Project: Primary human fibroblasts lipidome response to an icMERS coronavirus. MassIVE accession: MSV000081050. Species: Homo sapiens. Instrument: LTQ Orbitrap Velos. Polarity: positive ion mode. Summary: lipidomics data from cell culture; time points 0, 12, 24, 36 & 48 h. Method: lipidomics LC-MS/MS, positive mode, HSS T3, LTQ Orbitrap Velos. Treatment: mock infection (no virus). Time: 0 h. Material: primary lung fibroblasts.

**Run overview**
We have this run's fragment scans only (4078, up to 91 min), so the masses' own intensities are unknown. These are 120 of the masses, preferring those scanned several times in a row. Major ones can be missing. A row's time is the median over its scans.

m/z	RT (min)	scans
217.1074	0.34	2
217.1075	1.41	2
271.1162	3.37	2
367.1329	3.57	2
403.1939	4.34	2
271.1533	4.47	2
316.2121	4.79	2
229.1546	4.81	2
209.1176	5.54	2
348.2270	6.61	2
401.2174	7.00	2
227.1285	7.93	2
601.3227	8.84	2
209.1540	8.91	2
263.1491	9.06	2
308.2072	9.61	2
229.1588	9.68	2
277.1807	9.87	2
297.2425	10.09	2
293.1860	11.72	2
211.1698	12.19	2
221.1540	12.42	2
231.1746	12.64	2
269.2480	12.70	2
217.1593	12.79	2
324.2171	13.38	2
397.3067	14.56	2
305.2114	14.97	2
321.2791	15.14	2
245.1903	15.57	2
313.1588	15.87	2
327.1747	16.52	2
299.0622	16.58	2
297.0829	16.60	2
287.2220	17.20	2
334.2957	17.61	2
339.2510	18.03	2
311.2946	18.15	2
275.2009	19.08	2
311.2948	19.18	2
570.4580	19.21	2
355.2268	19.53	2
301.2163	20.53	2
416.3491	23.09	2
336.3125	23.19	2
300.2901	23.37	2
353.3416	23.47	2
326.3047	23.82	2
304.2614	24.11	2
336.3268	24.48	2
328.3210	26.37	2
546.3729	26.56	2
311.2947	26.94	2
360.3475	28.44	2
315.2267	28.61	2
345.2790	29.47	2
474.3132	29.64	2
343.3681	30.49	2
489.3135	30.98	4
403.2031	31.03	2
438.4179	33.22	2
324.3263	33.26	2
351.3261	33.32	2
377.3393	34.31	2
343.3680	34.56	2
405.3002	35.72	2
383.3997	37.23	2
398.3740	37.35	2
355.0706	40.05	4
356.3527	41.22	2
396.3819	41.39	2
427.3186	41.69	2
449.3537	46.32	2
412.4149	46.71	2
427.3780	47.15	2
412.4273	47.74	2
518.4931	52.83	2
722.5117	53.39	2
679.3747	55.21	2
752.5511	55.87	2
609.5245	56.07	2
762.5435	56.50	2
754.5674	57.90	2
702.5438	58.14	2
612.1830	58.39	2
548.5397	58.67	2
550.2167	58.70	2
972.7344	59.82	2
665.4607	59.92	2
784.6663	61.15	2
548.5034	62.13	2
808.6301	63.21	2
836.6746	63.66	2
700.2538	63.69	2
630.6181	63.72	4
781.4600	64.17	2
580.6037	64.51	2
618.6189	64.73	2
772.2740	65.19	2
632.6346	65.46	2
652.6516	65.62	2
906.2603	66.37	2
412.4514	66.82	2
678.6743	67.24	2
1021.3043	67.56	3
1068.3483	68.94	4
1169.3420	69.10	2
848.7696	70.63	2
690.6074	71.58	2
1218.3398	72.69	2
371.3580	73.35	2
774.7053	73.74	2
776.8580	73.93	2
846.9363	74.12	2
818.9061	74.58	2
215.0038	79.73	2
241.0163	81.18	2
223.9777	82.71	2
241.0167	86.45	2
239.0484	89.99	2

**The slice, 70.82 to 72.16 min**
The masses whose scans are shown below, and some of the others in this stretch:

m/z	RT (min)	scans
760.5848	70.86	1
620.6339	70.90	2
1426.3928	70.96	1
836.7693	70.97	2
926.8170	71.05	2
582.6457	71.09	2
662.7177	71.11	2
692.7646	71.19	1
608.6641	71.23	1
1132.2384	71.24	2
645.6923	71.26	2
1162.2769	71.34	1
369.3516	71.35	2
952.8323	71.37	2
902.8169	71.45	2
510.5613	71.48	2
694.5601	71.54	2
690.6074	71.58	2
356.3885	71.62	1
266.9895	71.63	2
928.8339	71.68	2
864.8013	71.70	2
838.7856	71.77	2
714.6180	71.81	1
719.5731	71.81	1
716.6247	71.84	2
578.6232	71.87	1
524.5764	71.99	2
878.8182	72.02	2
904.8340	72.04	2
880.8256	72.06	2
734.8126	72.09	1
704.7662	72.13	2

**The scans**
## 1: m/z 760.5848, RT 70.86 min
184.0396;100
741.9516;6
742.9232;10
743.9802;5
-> The ion is C42H83NO8P+. Confidence 0.98. Class: Glycerophospholipids.
Peaks: 184.0396: C11H6NO2+

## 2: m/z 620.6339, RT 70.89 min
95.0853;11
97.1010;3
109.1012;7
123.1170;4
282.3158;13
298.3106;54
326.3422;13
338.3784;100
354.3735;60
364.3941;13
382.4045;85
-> The ion is C41H82NO2+. Confidence 0.97.
Peaks: 382.4045: C25H52NO+; 364.3941: C25H50N+; 354.3735: C23H48NO+; 338.3784: C23H48N+; 326.3422: C21H44NO+; 298.3106: C19H40NO+; 282.3158: C19H40N+; 109.1012: C8H13+; 95.0853: C7H11+

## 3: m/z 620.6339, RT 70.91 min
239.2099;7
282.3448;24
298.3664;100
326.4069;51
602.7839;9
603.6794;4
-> The ion is C41H82NO2+. A better scan would help confirm this. Some main peaks are unassigned, so the spectrum may be mixed.

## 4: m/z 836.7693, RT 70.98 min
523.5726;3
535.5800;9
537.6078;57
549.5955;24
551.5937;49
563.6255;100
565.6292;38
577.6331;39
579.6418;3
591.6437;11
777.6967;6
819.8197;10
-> The ion is C52H102NO6+. A better scan would help confirm this.

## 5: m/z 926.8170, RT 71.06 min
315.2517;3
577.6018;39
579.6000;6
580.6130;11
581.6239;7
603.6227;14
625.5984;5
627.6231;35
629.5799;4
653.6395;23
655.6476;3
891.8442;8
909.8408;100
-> Best ion formula, uncertain: C59H108NO6+.

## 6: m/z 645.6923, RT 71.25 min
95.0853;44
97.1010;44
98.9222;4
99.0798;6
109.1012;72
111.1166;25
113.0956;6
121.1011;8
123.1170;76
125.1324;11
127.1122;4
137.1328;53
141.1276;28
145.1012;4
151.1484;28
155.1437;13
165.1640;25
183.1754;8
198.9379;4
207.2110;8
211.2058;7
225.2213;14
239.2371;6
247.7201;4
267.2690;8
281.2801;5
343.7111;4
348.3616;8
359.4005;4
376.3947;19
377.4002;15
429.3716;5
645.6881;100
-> Best ion formula, uncertain: C45H89O+. Confidence 0.56.
Peaks: 645.6881: C45H89O+ precursor; 267.2690: C18H35O+; 239.2371: C16H31O+; 225.2213: C15H29O+; 211.2058: C14H27O+; 207.2110: C15H27+; 183.1754: C12H23O+; 165.1640: C12H21+; 155.1437: C10H19O+; 151.1484: C11H19+; 141.1276: C9H17O+; 137.1328: C10H17+; 127.1122: C8H15O+; 125.1324: C9H17+; 123.1170: C9H15+; 121.1011: C9H13+; 113.0956: C7H13O+; 111.1166: C8H15+; 109.1012: C8H13+; 99.0798: C6H11O+; 97.1010: C7H13+; 95.0853: C7H11+

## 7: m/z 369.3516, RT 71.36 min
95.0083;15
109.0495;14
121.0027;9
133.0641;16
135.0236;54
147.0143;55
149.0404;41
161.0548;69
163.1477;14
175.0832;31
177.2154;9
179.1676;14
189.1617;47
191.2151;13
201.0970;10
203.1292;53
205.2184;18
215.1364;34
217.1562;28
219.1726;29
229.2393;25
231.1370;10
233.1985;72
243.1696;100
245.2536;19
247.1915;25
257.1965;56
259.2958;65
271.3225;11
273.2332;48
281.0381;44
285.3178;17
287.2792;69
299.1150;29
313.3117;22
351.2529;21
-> The ion is C27H45+. A better scan would help confirm this. Some main peaks are unassigned, so the spectrum may be mixed.

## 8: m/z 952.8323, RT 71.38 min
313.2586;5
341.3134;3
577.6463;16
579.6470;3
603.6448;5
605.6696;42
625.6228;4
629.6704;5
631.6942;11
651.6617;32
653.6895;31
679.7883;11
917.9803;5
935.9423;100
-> Best ion formula, uncertain: C61H110NO6+.

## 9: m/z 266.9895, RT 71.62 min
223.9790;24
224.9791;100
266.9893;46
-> Reads as inorganic or metal-containing ion. Confidence 0.80.

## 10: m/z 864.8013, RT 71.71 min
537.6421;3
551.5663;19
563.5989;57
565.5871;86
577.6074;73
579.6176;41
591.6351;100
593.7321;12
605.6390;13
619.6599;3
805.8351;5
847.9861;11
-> Best ion formula, uncertain: C54H106NO6+. A better scan would help confirm this.

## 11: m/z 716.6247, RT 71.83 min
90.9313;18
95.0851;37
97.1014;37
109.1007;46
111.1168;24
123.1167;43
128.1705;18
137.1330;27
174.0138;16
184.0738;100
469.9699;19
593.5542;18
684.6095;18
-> By mass alone: 137.1330 C10H17+, 123.1167 C9H15+, 111.1168 C8H15+, 109.1007 C8H13+, 97.1014 C7H13+, 95.0851 C7H11+. No confident formula. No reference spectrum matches.

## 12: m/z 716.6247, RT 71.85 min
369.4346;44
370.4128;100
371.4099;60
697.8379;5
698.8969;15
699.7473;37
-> The ion is C49H80NO2+. What was isolated is the M+2 isotope of that ion.

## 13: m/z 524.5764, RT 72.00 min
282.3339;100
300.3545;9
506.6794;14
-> Best ion formula, uncertain: C35H74NO+. Some main peaks are unassigned, so the spectrum may be mixed.

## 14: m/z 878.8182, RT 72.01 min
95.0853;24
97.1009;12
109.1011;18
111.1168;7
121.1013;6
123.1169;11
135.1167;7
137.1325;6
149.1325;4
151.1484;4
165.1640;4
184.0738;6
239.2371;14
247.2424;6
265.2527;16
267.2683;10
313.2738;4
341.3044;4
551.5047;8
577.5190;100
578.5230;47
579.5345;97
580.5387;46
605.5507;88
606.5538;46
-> Level 3: TG 52:1 | C55H104O6 | [M+NH4]+.
Peaks: 605.5507: C39H73O4+; 579.5345: C37H71O4+; 577.5190: C37H69O4+; 551.5047: C35H67O4+; 341.3044: C21H41O3+; 267.2683: C18H35O+; 265.2527: C18H33O+; 247.2424: C18H31+; 239.2371: C16H31O+; 137.1325: C10H17+; 135.1167: C10H15+; 123.1169: C9H15+; 121.1013: C9H13+; 111.1168: C8H15+; 109.1011: C8H13+; 97.1009: C7H13+; 95.0853: C7H11+

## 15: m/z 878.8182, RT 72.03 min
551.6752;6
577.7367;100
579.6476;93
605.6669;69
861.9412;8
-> Best ion formula, uncertain: C55H108NO6+.

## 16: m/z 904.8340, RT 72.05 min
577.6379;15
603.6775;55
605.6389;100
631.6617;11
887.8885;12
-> The ion is C57H110NO6+. A better scan would help confirm this.

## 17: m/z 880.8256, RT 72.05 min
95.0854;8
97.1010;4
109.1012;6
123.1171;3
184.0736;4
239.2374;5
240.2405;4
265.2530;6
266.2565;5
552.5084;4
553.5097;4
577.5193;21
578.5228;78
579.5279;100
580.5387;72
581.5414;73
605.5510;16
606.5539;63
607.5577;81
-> The ion is C55H108NO6+. What was isolated is the M+2 isotope of that ion.

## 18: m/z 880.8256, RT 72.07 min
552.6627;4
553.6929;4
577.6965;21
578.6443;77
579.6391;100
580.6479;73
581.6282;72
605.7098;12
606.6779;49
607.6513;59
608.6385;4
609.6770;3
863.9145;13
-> Best ion formula, uncertain: C55H108NO6+. What was isolated is the M+2 isotope of that ion.

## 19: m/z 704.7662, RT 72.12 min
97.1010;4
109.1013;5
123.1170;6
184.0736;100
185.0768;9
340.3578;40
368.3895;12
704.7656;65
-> By mass alone: 123.1170 C9H15+, 109.1013 C8H13+. No confident formula. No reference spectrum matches.

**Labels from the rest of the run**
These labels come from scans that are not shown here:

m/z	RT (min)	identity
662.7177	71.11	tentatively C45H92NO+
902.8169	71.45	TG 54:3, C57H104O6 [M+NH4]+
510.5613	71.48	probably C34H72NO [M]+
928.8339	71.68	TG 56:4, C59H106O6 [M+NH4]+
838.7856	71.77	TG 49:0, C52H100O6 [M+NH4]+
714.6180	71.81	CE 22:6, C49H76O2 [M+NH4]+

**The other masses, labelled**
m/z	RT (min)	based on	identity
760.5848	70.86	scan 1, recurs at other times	C42H83NO8P+ (perhaps background, or a peak's tail)
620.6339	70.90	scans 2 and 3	C41H82NO2+
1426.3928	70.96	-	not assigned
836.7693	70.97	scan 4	probably C52H102NO6+
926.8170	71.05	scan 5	tentatively C59H108NO6+
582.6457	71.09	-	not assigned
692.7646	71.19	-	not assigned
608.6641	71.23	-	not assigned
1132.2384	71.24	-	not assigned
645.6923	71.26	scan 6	tentatively C45H89O+
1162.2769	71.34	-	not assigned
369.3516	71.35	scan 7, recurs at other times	probably C27H45+ (the spectrum may be mixed) (perhaps background, or a peak's tail)
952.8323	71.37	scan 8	tentatively C61H110NO6+
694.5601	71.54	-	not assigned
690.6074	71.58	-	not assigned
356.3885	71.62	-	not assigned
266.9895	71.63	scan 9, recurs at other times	probably an inorganic or metal-containing ion (perhaps background, or a peak's tail)
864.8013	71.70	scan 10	tentatively C54H106NO6+
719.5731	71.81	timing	probably [M+Na]+ of the molecule that gives 714.6180 (CE 22:6)
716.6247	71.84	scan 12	perhaps an isotope peak of C49H80NO2+
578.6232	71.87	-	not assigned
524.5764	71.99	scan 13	tentatively C35H74NO+ (the spectrum may be mixed)
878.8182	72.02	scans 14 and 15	TG 52:1, C55H104O6 [M+NH4]+
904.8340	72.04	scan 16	probably C57H110NO6+
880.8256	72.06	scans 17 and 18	perhaps an isotope peak of C55H108NO6+
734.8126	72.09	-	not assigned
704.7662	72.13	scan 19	not assigned

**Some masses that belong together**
- At 71.81 min, 2 masses probably come from one molecule, CE 22:6 (C49H76O2): 714.6180 [M+NH4]+ and 719.5731 [M+Na]+.